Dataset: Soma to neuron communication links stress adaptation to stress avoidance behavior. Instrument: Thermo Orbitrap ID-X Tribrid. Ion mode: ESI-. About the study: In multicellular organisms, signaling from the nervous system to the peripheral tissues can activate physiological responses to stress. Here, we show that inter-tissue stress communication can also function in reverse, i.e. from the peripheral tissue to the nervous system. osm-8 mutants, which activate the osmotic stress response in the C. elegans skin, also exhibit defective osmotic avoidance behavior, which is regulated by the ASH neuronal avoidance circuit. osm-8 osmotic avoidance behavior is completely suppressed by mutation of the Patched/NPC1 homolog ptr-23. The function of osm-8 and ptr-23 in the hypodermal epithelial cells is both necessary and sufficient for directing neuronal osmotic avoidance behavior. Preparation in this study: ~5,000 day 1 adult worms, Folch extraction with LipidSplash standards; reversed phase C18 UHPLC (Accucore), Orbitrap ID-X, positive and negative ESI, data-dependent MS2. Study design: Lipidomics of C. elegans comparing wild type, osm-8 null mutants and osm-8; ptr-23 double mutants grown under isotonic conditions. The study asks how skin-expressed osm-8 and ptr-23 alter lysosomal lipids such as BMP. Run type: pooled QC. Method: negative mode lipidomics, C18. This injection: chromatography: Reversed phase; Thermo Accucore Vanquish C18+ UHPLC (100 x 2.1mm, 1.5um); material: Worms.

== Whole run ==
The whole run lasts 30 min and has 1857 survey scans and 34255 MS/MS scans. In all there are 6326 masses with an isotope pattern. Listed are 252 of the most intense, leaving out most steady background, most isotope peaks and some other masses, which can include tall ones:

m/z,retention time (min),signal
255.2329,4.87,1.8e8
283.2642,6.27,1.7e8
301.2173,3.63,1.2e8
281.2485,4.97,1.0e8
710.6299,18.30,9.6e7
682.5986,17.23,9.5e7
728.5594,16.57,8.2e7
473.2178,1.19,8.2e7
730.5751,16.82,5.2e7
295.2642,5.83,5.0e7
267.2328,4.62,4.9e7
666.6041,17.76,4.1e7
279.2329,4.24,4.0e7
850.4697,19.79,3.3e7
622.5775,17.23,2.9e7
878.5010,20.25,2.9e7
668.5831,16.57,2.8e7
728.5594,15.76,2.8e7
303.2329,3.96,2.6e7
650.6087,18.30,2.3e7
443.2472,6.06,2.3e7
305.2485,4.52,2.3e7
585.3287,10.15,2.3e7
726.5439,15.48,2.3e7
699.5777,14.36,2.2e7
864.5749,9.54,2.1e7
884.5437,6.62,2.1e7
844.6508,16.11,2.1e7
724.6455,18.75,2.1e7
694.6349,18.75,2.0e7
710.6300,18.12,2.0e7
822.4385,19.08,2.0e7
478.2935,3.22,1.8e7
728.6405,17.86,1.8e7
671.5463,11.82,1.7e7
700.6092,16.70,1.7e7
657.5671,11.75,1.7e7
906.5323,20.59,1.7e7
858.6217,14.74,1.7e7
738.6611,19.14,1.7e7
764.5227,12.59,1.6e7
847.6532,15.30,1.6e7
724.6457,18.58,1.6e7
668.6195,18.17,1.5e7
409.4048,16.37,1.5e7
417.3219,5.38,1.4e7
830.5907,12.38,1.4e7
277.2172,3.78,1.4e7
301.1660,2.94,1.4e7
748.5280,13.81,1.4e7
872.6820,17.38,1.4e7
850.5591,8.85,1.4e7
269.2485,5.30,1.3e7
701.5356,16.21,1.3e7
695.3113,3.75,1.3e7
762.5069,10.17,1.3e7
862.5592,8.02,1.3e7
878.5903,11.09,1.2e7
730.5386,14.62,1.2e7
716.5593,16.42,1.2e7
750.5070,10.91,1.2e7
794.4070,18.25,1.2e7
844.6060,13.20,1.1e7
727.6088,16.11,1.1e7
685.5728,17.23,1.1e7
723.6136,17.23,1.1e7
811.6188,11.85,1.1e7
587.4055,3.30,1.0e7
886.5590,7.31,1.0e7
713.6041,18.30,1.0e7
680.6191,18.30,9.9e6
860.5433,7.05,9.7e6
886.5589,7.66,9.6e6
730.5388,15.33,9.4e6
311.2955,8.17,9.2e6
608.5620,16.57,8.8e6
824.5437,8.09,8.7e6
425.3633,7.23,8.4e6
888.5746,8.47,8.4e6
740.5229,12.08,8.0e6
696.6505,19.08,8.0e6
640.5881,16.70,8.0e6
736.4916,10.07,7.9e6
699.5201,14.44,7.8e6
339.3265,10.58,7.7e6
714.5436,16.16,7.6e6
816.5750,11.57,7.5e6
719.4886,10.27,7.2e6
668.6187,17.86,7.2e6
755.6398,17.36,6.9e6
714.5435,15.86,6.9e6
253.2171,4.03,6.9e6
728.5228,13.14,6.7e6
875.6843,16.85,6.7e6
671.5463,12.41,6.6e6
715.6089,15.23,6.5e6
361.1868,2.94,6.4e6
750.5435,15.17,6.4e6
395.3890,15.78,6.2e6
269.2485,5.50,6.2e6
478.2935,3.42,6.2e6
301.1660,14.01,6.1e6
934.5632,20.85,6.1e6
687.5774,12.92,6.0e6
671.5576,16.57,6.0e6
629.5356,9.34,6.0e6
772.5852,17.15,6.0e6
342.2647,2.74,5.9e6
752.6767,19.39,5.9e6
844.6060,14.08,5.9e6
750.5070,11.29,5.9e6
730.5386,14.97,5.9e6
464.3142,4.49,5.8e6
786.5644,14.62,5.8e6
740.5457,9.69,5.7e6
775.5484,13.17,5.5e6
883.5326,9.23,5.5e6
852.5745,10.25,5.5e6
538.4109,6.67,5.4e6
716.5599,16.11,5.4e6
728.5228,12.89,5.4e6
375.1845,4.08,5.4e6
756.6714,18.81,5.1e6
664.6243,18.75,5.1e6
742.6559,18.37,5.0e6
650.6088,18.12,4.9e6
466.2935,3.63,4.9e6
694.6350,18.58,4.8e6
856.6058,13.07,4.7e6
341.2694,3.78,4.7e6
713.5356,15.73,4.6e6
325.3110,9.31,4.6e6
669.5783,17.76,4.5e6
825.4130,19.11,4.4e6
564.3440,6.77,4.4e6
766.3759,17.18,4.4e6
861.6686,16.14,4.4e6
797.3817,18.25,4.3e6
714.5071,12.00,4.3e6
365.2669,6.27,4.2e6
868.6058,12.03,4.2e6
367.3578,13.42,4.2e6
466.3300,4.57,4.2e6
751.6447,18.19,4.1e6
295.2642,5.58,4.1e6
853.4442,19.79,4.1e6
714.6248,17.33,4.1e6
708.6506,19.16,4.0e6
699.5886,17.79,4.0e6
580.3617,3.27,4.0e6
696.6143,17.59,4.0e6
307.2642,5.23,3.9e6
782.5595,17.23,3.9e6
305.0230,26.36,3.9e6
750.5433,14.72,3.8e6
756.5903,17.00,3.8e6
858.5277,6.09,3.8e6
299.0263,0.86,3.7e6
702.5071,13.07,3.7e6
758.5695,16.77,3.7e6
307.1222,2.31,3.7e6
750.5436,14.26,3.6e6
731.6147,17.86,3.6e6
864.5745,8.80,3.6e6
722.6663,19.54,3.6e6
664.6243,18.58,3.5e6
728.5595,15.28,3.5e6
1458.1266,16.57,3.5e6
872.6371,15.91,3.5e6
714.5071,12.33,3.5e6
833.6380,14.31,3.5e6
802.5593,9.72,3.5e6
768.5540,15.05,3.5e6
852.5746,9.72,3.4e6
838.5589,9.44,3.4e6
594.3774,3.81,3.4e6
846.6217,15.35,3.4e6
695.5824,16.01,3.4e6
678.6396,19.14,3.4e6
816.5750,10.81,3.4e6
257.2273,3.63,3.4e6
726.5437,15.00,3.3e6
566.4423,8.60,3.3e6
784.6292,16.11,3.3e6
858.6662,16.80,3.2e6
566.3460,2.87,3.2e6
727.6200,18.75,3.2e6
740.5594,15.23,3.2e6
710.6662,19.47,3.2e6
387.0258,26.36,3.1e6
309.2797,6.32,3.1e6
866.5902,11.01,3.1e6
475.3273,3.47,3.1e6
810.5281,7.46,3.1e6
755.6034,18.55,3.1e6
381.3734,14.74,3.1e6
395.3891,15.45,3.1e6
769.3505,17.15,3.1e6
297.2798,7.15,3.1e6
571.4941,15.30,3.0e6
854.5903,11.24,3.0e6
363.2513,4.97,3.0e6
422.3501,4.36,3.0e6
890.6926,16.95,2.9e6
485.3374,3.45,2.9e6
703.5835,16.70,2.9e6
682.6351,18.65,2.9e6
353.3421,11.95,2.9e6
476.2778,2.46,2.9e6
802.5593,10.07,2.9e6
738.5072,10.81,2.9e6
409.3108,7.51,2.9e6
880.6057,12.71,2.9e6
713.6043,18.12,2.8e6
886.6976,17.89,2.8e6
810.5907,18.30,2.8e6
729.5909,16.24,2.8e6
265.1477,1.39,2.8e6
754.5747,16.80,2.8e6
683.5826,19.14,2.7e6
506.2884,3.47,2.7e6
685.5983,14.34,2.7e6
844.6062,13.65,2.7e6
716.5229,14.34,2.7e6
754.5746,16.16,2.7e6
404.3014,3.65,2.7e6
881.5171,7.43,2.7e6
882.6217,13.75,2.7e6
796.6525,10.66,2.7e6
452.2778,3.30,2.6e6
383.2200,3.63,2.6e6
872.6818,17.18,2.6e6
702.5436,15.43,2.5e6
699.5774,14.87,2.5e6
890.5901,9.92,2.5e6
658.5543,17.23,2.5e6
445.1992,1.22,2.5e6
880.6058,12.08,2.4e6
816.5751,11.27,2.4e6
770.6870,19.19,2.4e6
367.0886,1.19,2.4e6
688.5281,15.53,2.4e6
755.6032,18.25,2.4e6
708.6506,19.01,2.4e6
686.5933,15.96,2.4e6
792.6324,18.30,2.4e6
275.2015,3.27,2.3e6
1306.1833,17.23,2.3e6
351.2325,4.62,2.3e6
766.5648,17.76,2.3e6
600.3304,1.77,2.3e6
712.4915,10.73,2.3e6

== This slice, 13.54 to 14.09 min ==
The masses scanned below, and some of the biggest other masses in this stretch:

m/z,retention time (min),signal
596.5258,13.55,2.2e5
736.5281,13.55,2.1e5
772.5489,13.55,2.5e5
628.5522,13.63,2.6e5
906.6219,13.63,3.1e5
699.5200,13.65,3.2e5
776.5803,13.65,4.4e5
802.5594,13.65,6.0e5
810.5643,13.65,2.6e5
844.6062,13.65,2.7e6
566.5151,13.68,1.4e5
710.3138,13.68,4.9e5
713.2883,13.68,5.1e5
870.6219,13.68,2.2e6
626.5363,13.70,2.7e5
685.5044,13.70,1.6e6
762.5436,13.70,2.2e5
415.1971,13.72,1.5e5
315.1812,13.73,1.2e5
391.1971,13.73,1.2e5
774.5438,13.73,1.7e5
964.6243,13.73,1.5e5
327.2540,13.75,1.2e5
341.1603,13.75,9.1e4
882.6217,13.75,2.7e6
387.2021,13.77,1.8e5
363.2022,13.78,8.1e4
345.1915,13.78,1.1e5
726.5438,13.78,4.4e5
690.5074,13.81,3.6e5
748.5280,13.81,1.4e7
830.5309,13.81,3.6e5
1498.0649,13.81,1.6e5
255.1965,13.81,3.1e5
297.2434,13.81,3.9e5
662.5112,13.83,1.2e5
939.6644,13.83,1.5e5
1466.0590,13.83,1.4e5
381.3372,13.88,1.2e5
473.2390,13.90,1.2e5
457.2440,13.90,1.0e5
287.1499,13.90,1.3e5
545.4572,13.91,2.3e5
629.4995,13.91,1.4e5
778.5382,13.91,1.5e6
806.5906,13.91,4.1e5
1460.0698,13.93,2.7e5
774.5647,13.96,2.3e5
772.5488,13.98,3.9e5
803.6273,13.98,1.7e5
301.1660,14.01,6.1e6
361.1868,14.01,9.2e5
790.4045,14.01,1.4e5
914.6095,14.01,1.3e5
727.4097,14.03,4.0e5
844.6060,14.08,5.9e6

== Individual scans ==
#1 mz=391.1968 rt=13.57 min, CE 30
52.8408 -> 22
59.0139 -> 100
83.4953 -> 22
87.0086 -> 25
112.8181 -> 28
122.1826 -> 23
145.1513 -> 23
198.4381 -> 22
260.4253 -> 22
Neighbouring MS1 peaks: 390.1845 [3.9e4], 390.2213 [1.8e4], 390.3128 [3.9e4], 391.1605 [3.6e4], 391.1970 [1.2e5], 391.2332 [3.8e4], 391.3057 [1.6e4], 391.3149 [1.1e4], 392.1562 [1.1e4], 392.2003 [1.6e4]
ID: Tentative composition C18H31O9-. Much of the strong signal is not assigned to this ion.

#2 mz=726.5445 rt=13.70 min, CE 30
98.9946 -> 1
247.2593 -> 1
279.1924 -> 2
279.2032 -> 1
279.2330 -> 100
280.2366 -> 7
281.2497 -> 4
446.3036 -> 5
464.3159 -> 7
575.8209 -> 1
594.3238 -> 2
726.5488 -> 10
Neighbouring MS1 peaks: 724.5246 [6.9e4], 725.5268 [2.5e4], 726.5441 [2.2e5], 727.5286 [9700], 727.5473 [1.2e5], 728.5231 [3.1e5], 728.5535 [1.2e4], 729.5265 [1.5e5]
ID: Ion C41H77NO7P-, likely [M-H]- of C41H78NO7P; structure open. Likely class: Glycerophospholipids.
Peak formulas, by exact mass: m/z 279.2330 C18H31O2-; m/z 446.3036 C23H45NO5P-; m/z 464.3159 C23H47NO6P-; m/z 726.5488 precursor

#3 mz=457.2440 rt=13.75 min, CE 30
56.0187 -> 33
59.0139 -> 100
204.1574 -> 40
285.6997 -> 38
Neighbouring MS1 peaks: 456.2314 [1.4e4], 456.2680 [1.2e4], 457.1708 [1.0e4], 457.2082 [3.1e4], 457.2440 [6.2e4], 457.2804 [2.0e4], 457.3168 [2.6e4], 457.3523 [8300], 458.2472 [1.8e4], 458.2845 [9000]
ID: Tentative composition C23H37O9-. This scan alone may not settle the call. Much of the strong signal is not assigned to this ion. The spectrum may be mixed.

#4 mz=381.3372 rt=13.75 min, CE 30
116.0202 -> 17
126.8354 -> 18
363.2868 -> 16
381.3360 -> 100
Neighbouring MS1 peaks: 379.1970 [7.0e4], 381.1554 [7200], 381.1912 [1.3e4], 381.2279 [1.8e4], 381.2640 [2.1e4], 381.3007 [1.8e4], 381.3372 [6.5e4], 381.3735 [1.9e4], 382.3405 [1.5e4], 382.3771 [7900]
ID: Tentative composition C24H45O3-. This scan alone may not settle the call. The spectrum may be mixed.

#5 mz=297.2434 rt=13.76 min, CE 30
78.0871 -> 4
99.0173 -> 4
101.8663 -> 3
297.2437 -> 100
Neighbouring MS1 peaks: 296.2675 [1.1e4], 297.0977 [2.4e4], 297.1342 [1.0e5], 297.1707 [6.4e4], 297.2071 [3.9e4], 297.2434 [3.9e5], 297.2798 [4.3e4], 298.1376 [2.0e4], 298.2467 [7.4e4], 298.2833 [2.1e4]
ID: Tentative composition C18H33O3-.

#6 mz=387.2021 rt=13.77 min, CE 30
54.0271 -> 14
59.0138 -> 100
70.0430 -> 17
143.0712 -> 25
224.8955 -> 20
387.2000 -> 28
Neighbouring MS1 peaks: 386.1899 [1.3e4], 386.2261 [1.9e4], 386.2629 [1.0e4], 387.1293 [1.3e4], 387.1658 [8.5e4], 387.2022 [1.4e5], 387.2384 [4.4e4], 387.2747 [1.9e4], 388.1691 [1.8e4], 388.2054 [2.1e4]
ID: Composition C19H31O8-; not identified further. This scan alone may not settle the call. The spectrum may be mixed.
Peak formulas, by exact mass: m/z 59.0138 C2H3O2-; m/z 143.0712 C7H11O3-; m/z 387.2000 precursor

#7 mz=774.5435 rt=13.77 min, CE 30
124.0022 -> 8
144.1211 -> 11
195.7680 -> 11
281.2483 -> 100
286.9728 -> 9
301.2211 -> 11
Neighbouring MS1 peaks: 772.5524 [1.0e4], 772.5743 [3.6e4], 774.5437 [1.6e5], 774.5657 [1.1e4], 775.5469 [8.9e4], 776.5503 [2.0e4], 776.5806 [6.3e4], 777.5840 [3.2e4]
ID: A weak lead: PE O-40:7, C45H78NO7P, [M-H]-.
Peak formulas, by exact mass: m/z 281.2483 C18H33O2-

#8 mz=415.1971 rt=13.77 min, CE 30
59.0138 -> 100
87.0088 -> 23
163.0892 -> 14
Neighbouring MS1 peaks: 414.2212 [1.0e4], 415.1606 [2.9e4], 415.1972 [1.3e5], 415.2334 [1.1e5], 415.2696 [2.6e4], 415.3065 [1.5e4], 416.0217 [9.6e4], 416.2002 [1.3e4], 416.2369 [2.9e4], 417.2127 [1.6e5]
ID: Composition C20H31O9-; not identified further. This scan alone may not settle the call. The spectrum may be mixed.
Peak formulas, by exact mass: m/z 59.0138 C2H3O2-; m/z 87.0088 C3H3O3-

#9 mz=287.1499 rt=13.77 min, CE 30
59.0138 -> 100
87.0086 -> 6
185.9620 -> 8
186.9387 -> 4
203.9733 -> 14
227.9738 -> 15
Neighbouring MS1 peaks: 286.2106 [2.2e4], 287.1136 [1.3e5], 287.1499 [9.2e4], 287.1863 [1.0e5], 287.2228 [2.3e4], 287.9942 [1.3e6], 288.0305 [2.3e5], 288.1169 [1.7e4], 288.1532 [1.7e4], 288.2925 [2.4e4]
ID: Tentative composition C14H23O6-. The spectrum may be mixed.
Peak formulas, by exact mass: m/z 59.0138 C2H3O2-; m/z 87.0086 C3H3O3-

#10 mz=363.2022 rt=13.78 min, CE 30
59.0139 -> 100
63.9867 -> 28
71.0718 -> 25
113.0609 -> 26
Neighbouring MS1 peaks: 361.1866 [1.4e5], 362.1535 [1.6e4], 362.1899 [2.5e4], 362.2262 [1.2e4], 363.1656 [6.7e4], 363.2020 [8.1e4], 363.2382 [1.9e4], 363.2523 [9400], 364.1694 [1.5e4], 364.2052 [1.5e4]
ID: Tentative composition C17H31O8-. The spectrum may be mixed.
Peak formulas, by exact mass: m/z 59.0139 C2H3O2-; m/z 113.0609 C6H9O2-

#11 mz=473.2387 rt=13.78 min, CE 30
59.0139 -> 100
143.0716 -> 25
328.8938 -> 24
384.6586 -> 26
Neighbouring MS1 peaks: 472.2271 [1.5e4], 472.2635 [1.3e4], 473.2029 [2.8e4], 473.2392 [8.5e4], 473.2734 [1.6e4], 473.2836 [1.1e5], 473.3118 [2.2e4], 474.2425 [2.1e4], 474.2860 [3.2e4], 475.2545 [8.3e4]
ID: Tentative composition C23H37O10-. The spectrum may be mixed.
Peak formulas, by exact mass: m/z 59.0139 C2H3O2-; m/z 143.0716 C7H11O3-

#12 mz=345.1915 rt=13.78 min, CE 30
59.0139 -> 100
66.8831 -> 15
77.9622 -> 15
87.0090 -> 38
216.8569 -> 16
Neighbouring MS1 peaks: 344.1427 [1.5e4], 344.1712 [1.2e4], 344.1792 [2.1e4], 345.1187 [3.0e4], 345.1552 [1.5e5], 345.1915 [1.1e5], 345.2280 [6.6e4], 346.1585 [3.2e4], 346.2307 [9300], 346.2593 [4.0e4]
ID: Tentative composition C17H29O7-. The spectrum may be mixed.
Peak formulas, by exact mass: m/z 59.0139 C2H3O2-; m/z 87.0090 C3H3O3-

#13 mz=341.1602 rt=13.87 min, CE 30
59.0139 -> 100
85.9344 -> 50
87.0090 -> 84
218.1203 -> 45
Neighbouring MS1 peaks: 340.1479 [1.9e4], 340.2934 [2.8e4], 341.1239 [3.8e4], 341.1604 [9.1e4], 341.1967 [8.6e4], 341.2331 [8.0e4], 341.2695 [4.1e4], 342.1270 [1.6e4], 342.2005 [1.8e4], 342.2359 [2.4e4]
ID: Composition C17H25O7-; not identified further.
Peak formulas, by exact mass: m/z 59.0139 C2H3O2-; m/z 87.0090 C3H3O3-

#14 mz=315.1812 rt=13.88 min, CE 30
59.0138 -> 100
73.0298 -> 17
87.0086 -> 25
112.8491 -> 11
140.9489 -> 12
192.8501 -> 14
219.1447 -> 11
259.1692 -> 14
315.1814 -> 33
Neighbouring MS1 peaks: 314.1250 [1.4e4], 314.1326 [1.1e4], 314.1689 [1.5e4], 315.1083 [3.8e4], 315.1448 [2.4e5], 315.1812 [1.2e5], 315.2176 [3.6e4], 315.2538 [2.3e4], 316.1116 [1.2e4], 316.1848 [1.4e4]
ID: Composition C16H27O6-; not identified further.
Peak formulas, by exact mass: m/z 59.0138 C2H3O2-; m/z 73.0298 C3H5O2-; m/z 87.0086 C3H3O3-; m/z 315.1814 precursor

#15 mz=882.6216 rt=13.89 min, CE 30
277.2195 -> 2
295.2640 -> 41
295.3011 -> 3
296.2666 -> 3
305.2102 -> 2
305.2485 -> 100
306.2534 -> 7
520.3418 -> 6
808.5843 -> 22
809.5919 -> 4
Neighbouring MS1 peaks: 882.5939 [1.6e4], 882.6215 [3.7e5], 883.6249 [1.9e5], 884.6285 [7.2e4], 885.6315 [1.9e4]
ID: Level 3: PC 19:1_20:3 | C47H86NO8P | [M+CH3COO]-.
Peak formulas, by exact mass: m/z 295.2640 C19H35O2-; m/z 305.2485 C20H33O2-; m/z 520.3418 C26H51NO7P-; m/z 808.5843 C46H83NO8P- loss of C3H6O2

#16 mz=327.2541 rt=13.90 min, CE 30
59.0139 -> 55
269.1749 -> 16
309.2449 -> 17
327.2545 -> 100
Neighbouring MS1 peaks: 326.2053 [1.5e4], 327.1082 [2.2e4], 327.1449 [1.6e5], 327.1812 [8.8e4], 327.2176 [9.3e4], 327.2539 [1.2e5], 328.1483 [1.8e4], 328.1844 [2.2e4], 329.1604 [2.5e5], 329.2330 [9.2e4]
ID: Composition C19H35O4-; not identified further.
Peak formulas, by exact mass: m/z 59.0139 C2H3O2-; m/z 269.1749 C15H25O4- loss of C4H10; m/z 327.2545 precursor

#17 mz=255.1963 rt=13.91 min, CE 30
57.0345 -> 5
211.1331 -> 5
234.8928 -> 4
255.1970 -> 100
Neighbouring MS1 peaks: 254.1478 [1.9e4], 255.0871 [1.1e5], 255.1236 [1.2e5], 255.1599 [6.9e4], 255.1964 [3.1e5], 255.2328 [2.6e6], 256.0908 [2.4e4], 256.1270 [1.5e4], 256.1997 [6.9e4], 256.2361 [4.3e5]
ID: Composition C15H27O3-; not identified further.
Peak formulas, by exact mass: m/z 57.0345 C3H5O- loss of C12H22O2; m/z 211.1331 C12H19O3- loss of C3H8; m/z 255.1970 precursor

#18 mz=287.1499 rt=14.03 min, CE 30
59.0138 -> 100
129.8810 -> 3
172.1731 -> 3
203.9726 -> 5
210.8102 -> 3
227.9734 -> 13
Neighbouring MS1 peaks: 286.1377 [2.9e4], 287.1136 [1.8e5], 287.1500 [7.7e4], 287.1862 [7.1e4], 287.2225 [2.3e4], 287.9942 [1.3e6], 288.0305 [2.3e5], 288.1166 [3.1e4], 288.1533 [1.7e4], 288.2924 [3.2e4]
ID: Tentative composition C14H23O6-. The spectrum may be mixed.
Peak formulas, by exact mass: m/z 59.0138 C2H3O2-

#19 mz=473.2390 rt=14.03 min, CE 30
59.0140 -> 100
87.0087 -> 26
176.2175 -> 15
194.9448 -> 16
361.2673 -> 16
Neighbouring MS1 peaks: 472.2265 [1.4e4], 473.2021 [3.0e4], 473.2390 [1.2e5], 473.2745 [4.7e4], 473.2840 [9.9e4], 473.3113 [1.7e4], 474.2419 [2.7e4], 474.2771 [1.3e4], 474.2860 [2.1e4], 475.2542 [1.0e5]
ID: Tentative composition C23H37O10-. This scan alone may not settle the call. The spectrum may be mixed.
Peak formulas, by exact mass: m/z 59.0140 C2H3O2-; m/z 87.0087 C3H3O3-

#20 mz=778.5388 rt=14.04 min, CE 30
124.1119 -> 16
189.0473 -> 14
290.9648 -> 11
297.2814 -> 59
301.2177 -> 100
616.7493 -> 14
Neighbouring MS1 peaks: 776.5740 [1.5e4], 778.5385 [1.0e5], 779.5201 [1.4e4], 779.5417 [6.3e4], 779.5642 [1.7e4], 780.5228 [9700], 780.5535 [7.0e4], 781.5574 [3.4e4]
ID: Tentative composition C44H77NO8P-.
Peak formulas, by exact mass: m/z 301.2177 C20H29O2-

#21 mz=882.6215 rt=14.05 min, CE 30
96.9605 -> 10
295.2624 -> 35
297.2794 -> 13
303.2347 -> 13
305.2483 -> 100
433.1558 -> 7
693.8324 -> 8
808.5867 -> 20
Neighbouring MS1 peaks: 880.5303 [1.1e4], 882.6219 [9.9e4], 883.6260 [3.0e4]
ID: Ion C49H89NO10P-, likely [M+CH3COO]- of C47H86NO8P; structure open. Likely class: Glycerophospholipids.
Peak formulas, by exact mass: m/z 297.2794 C19H37O2-; m/z 305.2483 C20H33O2-; m/z 808.5867 C46H83NO8P- loss of C3H6O2

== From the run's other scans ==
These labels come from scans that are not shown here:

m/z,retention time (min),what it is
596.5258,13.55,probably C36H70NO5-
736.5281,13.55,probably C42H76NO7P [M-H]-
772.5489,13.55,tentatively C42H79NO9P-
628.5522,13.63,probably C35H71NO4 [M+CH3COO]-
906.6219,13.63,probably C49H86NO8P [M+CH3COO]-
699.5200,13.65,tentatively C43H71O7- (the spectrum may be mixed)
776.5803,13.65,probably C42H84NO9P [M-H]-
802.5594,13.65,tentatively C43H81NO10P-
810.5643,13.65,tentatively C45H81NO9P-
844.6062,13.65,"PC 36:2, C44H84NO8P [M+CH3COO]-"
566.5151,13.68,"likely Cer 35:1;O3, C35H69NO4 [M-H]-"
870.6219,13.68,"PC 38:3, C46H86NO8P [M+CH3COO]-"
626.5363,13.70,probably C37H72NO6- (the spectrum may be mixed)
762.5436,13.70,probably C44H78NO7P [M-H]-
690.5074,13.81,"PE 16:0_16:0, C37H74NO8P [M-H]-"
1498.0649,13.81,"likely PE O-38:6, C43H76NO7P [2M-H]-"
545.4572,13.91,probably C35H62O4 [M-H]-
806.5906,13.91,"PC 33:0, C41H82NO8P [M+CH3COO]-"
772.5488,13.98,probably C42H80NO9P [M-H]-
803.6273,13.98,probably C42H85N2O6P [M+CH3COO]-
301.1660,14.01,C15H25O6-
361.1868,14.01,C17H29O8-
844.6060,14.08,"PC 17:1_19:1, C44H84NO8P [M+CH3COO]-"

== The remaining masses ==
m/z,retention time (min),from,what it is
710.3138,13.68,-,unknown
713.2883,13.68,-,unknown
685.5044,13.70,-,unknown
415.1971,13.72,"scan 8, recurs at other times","probably C20H31O9- (the spectrum may be mixed) (perhaps background, or a peak's tail)"
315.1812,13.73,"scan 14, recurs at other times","C16H27O6- (perhaps background, or a peak's tail)"
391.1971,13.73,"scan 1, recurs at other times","tentatively C18H31O9- (the spectrum may be mixed) (perhaps background, or a peak's tail)"
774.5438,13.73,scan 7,"tentatively PE O-40:7, C45H78NO7P [M-H]-"
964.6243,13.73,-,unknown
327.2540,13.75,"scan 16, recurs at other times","C19H35O4- (perhaps background, or a peak's tail)"
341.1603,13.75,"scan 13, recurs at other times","C17H25O7- (perhaps background, or a peak's tail)"
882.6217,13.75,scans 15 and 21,"PC 19:1_20:3, C47H86NO8P [M+CH3COO]-"
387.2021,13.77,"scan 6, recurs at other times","probably C19H31O8- (the spectrum may be mixed) (perhaps background, or a peak's tail)"
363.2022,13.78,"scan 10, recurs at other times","tentatively C17H31O8- (the spectrum may be mixed) (perhaps background, or a peak's tail)"
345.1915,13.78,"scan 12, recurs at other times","tentatively C17H29O7- (the spectrum may be mixed) (perhaps background, or a peak's tail)"
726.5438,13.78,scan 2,probably C41H78NO7P [M-H]-
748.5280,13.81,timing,probably [M-H]- of the molecule that gives 1498.0649 (likely PE O-38:6)
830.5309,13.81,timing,probably [M-H+CH3COONa]- of the molecule that gives 1498.0649 (likely PE O-38:6)
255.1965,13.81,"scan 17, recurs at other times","C15H27O3- (perhaps background, or a peak's tail)"
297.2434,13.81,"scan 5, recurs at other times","tentatively C18H33O3- (perhaps background, or a peak's tail)"
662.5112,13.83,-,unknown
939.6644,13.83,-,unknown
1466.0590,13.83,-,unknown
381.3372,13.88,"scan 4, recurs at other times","tentatively C24H45O3- (the spectrum may be mixed) (perhaps background, or a peak's tail)"
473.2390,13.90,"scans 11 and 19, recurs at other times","tentatively C23H37O10- (the spectrum may be mixed) (perhaps background, or a peak's tail)"
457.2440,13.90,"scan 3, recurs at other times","tentatively C23H37O9- (the spectrum may be mixed) (perhaps background, or a peak's tail)"
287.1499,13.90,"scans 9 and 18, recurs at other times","tentatively C14H23O6- (the spectrum may be mixed) (perhaps background, or a peak's tail)"
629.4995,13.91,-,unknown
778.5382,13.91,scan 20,tentatively C44H77NO8P-
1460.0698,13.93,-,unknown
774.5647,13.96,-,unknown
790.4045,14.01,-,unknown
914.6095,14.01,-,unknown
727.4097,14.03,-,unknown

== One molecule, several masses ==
- At 13.81 min, 3 masses probably come from one molecule, likely PE O-38:6 (C43H76NO7P): 1498.0649 [2M-H]-, 748.5280 [M-H]- and 830.5309 [M-H+CH3COONa]-.